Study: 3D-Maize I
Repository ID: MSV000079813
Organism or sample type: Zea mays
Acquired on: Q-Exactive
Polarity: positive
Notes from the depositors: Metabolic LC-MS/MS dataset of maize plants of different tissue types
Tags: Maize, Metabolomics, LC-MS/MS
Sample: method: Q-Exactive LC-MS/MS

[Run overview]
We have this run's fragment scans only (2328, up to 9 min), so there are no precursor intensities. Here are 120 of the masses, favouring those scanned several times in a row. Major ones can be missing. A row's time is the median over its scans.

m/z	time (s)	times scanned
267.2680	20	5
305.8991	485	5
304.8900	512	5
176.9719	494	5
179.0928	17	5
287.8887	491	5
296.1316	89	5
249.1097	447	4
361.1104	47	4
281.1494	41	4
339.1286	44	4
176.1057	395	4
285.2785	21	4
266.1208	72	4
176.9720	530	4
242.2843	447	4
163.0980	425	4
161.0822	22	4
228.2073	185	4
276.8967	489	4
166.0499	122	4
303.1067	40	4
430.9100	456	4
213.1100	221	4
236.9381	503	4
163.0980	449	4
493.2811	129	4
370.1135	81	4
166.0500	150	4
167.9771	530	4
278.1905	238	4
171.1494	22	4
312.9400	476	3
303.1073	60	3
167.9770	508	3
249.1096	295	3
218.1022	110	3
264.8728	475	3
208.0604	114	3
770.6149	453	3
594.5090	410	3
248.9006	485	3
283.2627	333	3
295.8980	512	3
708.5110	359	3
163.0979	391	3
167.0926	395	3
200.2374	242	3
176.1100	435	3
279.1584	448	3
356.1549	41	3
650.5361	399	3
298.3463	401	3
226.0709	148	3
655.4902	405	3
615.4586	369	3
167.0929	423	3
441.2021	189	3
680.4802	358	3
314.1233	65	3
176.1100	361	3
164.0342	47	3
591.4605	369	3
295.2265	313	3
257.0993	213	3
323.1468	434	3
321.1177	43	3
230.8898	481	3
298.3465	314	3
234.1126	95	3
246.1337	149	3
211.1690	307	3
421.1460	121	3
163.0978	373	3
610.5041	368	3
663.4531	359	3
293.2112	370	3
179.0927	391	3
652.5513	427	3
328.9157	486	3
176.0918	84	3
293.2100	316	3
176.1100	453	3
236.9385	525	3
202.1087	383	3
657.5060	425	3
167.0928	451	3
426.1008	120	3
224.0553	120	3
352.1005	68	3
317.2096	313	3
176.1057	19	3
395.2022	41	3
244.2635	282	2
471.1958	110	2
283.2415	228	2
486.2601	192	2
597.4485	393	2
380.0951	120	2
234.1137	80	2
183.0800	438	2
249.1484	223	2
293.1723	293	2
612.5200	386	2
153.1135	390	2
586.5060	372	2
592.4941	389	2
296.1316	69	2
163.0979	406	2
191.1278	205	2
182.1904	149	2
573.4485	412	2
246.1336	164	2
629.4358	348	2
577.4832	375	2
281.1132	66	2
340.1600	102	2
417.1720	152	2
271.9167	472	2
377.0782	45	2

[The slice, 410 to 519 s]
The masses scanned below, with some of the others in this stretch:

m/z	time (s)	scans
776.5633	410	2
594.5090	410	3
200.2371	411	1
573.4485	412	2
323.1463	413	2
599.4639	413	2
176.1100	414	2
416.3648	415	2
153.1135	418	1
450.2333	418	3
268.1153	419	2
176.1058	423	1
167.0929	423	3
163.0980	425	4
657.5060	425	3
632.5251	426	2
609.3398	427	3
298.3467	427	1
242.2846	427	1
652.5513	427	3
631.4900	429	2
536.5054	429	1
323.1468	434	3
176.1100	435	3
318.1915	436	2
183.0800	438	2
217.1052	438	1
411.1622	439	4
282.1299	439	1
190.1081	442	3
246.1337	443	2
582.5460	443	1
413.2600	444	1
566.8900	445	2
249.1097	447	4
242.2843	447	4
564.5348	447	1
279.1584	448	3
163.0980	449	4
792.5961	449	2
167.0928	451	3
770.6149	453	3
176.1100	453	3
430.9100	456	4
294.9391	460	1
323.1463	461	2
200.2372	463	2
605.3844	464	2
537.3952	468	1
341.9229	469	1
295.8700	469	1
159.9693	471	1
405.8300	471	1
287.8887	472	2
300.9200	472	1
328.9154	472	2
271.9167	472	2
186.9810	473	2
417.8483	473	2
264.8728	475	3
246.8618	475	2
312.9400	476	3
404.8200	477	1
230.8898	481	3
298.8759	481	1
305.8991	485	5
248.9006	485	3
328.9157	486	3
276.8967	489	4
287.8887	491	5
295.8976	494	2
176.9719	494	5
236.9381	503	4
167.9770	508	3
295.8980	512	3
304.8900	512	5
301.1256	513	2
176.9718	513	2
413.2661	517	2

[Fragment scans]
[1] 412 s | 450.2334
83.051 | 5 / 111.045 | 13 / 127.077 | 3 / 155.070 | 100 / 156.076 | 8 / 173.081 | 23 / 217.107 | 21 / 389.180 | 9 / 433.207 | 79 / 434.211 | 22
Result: [M+NH4]+ of C20H32O10, probably 1,4,7,14,17,20-hexaoxacyclohexacosane-8,13,21,26-tetrone, O=C1CCCCC(=O)OCCOCCOC(=O)CCCCC(=O)OCCOCCO1. Estimated probability 0.74.
Ranked candidates for C20H32O10 [M+NH4]+:
- 1,4,7,14,17,20-hexaoxacyclohexacosane-8,13,21,26-tetrone, O=C1CCCCC(=O)OCCOCCOC(=O)CCCCC(=O)OCCOCCO1: 74%
- none of these: 26%

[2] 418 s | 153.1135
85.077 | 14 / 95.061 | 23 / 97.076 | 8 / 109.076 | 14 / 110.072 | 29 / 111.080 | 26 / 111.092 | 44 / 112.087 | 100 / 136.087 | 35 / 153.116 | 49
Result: Ion formula C7H13N4+; adduct and structure open. Estimated probability 1.00.

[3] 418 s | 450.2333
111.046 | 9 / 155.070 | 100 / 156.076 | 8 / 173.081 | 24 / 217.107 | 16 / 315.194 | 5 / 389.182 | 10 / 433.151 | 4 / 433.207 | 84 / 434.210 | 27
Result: Precursor loses NH3 to 433.207. [M+NH4]+ of C20H32O10, probably 1,4,7,14,17,20-hexaoxacyclohexacosane-8,13,21,26-tetrone, O=C1CCCCC(=O)OCCOCCOC(=O)CCCCC(=O)OCCOCCO1. Estimated probability 0.73.
Ranked candidates for C20H32O10 [M+NH4]+:
- 1,4,7,14,17,20-hexaoxacyclohexacosane-8,13,21,26-tetrone, O=C1CCCCC(=O)OCCOCCOC(=O)CCCCC(=O)OCCOCCO1: 73%
- none of these: 27%

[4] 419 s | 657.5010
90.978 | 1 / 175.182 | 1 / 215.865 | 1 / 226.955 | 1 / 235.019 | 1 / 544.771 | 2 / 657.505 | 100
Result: Reads as inorganic or metal-containing ion. Estimated probability 0.65.

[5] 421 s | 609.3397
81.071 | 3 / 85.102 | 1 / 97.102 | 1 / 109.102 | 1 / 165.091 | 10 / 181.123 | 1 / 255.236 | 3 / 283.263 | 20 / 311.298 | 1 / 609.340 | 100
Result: Tentative composition C34H50NaO8+. This scan alone may not settle the call.

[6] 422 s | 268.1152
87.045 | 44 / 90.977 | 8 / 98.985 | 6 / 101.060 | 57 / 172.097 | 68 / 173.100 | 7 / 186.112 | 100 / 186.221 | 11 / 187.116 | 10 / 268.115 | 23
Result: C11H19NNaO5+; most likely C11H19NO5 as [M+Na]+. No structure assigned. Another ion of the same compound would help confirm this. Estimated probability 0.82.

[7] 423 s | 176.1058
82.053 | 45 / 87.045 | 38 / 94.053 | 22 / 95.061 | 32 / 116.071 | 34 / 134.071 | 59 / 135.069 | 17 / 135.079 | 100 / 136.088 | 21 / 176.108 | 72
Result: Small ions: 134.071 C7H8N3+. No confident formula. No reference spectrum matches.

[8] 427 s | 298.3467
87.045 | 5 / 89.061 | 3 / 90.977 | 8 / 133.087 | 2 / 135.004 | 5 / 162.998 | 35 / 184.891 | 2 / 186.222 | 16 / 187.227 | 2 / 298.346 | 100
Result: Tentative composition C20H44N+.

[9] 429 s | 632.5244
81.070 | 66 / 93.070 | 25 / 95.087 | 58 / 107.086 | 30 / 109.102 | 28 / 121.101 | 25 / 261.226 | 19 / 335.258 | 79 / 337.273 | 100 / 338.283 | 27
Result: Assigned product ions: 337.273 C21H37O3+, 107.086 C8H11+, 81.070 C6H9+. Tentative composition C39H70NO5+.

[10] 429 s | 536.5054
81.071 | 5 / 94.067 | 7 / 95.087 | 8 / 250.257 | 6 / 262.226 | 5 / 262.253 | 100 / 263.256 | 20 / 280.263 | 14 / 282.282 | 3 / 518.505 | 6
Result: C34H66NO3+; most likely C34H65NO3 as [M+H]+. No structure assigned. This scan alone may not settle the call. Estimated probability 0.82.

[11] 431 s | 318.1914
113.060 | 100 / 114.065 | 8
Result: C15H28NO6+; most likely C15H24O6 as [M+NH4]+. No structure assigned. Estimated probability 0.97.
Ranked candidates for C15H24O6 [M+NH4]+:
- 2-[2-(2-prop-2-enoyloxypropoxy)propoxy]propyl prop-2-enoate, C=CC(=O)OCC(C)OCC(C)OCC(C)OC(=O)C=C: 15%
- C=C(C)C(=O)OCCOCCCOCCOC(=O)C(=C)C: 11%
- 3-[3-(3-prop-2-enoyloxypropoxy)propoxy]propyl prop-2-enoate, C=CC(=O)OCCCOCCCOCCCOC(=O)C=C: 5%
- C=CC(=O)OC(C)COCC(C)OCC(C)OC(=O)C=C: 4%
- none of these: 65%

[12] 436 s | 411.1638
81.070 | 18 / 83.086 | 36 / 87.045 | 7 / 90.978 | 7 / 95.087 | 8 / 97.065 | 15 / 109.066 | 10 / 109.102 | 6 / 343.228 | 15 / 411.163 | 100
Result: Small ions: 97.065 C6H9O+, 83.086 C6H11+, 81.070 C6H9+. No confident formula. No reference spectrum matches.

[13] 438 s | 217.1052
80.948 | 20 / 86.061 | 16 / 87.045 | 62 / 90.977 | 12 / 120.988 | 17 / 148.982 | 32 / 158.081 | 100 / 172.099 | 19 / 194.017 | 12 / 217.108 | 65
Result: Small ions: 86.061 C4H8NO+. No confident formula. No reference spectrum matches.

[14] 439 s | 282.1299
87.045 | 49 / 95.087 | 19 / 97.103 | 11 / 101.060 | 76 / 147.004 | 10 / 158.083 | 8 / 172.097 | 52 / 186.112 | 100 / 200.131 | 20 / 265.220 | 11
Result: Small ions: 101.060 C5H9O2+, 87.045 C4H7O2+. No confident formula. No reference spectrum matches.

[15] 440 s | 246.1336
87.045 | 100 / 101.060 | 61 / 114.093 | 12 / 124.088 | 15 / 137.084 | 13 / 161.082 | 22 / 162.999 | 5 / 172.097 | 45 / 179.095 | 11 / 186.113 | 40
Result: Precursor loses C2H4O2 to 186.113. Fragments: 186.113 C9H16NO3+, 172.097 C8H14NO3+, 161.082 C7H13O4+, 101.060 C5H9O2+. C11H20NO5+; most likely C11H19NO5 as [M+H]+. No structure assigned. Estimated probability 0.89.
Ranked candidates for C11H19NO5 [M+H]+:
- CCC(=O)OCCN(CCOC(C)=O)C(C)=O (in silico): 14%
- CCC(=O)N(CCOC(C)=O)CCOC(C)=O (in silico): 5%
- none of these: 81%

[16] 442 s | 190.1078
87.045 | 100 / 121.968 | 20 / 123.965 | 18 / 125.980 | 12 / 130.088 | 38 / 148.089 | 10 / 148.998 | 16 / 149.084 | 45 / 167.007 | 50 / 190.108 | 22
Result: Precursor loses C2H4O2 to 130.088. Ion formula C8H16NO4+; adduct and structure open. Much of the strong signal is not assigned to this ion.

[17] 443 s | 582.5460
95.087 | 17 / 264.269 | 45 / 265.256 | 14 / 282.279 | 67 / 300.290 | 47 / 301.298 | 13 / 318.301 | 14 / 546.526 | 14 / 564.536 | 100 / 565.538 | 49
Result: Precursor loses H2O to 564.536, 2 H2O to 546.526. Assigned product ions: 564.536 C36H70NO3+, 300.290 C18H38NO2+, 282.279 C18H36NO+, 264.269 C18H34N+. Tentatively the lipid Cer 36:1;O3 (C36H71NO4, [M+H]+). Estimated probability 0.54.

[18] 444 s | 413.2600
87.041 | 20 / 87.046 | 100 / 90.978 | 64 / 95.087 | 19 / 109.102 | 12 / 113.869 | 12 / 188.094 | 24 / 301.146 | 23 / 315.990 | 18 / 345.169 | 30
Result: Small ions: 109.102 C8H13+. No confident formula. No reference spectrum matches.

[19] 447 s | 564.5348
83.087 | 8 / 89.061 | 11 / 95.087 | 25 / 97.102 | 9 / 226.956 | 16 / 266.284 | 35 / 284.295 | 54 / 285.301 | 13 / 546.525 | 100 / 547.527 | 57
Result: Elutes with scan 17, and together they fit one molecule, C36H71NO4, as [M+H]+ there and [M+H-H2O]+ here. That would make the ion C36H70NO3+.

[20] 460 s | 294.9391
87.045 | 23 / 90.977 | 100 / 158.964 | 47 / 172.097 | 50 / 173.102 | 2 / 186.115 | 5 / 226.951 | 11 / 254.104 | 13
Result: Reads as salt cluster ion. Estimated probability 0.80.

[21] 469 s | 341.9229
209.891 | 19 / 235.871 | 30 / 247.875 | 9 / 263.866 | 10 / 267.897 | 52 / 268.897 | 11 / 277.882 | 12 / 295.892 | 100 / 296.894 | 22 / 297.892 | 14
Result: Reads as inorganic or metal-containing ion. Estimated probability 0.80.

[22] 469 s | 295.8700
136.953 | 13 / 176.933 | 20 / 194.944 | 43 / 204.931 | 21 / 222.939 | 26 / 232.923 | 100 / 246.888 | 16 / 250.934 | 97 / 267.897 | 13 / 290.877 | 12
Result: Reads as inorganic or metal-containing ion. Estimated probability 0.80.

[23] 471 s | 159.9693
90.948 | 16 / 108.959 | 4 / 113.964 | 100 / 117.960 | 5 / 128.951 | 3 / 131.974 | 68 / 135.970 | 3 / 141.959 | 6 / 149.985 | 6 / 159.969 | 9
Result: Reads as inorganic or metal-containing ion. Estimated probability 0.80.

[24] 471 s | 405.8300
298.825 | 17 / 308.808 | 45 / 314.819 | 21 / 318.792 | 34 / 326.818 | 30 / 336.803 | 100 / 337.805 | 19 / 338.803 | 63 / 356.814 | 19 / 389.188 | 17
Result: Reads as inorganic or metal-containing ion. Estimated probability 0.80.

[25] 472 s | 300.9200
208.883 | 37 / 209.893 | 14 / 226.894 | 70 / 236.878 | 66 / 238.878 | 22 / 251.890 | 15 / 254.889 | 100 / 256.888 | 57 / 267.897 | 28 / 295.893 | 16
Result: Reads as inorganic or metal-containing ion. Estimated probability 0.80.

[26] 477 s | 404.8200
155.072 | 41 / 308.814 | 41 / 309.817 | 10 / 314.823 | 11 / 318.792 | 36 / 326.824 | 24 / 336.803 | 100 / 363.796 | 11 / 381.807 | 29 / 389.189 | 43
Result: Reads as inorganic or metal-containing ion. Estimated probability 0.80.

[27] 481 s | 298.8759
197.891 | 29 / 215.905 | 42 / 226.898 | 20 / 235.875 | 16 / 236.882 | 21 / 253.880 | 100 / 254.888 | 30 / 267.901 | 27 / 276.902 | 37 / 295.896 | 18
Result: Reads as inorganic or metal-containing ion. Estimated probability 0.80.

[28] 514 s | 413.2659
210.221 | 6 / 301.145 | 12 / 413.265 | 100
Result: Ion formula C24H38NaO4+; adduct and structure open. This scan alone may not settle the call.

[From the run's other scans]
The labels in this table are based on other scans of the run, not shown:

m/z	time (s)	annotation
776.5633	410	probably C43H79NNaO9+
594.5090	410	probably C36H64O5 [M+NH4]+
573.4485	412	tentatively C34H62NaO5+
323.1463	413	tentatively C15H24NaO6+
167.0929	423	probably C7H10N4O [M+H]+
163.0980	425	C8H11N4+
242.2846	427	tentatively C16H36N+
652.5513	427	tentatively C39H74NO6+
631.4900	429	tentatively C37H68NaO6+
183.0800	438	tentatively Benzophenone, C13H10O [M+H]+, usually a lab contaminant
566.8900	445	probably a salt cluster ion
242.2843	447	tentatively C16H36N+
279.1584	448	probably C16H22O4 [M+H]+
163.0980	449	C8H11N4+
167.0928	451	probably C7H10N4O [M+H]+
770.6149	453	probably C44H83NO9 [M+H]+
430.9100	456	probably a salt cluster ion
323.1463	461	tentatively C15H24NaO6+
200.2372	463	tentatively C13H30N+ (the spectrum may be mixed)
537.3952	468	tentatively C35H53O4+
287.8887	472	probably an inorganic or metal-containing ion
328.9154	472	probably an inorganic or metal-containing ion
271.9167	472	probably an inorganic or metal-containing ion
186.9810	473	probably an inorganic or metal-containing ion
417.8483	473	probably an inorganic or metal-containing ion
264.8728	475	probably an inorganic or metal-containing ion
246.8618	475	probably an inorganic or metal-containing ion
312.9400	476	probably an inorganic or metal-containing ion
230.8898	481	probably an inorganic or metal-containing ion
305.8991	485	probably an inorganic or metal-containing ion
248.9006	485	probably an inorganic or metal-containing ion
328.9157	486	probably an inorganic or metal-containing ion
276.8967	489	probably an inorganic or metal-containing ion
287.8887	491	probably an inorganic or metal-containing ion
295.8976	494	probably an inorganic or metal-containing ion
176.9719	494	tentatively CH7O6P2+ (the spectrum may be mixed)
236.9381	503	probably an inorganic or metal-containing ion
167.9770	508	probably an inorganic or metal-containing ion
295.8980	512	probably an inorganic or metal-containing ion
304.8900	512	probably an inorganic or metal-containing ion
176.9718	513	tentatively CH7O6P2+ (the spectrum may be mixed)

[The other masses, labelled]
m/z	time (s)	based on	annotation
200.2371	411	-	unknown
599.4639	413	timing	probably [M+Na]+ of the molecule that gives 594.5090 (C36H64O5)
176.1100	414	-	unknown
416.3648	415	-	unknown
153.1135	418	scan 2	C7H13N4+
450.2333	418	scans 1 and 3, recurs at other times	likely 1,4,7,14,17,20-hexaoxacyclohexacosane-8,13,21,26-tetrone, C20H32O10 [M+NH4]+, usually a lab contaminant (perhaps background, or a peak's tail)
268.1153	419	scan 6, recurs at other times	probably C11H19NO5 [M+Na]+ (perhaps background, or a peak's tail)
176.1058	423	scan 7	unknown
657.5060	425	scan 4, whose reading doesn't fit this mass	unknown
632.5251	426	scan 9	tentatively C39H70NO5+
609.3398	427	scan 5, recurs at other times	tentatively C34H50NaO8+ (perhaps background, or a peak's tail)
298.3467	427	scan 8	tentatively C20H44N+
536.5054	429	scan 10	probably C34H65NO3 [M+H]+
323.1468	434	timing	probably [M+Na]+ of the molecule that gives 318.1915 (C15H24O6)
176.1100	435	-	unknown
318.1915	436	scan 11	probably C15H24O6 [M+NH4]+
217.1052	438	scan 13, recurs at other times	unknown (perhaps background, or a peak's tail)
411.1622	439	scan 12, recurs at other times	unknown (perhaps background, or a peak's tail)
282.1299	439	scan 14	unknown
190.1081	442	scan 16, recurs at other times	probably C8H16NO4+ (the spectrum may be mixed) (perhaps background, or a peak's tail)
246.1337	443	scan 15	probably C11H19NO5 [M+H]+
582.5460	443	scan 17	tentatively Cer 36:1;O3, C36H71NO4 [M+H]+
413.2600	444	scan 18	unknown
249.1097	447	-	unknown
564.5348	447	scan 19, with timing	probably [M+H-H2O]+ of the molecule that gives 582.5460 (tentatively Cer 36:1;O3)
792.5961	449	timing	probably [M+Na]+ of the molecule that gives 770.6149 (C44H83NO9)
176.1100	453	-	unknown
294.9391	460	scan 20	probably a salt cluster ion
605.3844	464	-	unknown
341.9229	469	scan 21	probably an inorganic or metal-containing ion
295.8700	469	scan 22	probably an inorganic or metal-containing ion
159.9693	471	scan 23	probably an inorganic or metal-containing ion
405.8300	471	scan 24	probably an inorganic or metal-containing ion
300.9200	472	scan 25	probably an inorganic or metal-containing ion
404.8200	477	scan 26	probably an inorganic or metal-containing ion
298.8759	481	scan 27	probably an inorganic or metal-containing ion
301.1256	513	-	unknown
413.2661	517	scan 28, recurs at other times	probably C24H38NaO4+ (perhaps background, or a peak's tail)

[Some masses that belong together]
- At 410 s, 2 masses probably come from one molecule, C36H64O5: 594.5090 [M+NH4]+ and 599.4639 [M+Na]+.
- At 436 s, 2 masses probably come from one molecule, C15H24O6: 318.1915 [M+NH4]+ and 323.1468 [M+Na]+.
- At 443 s, 2 masses probably come from one molecule, tentatively Cer 36:1;O3 (C36H71NO4): 582.5460 [M+H]+ and 564.5348 [M+H-H2O]+.
- At 453 s, 2 masses probably come from one molecule, C44H83NO9: 770.6149 [M+H]+ and 792.5961 [M+Na]+.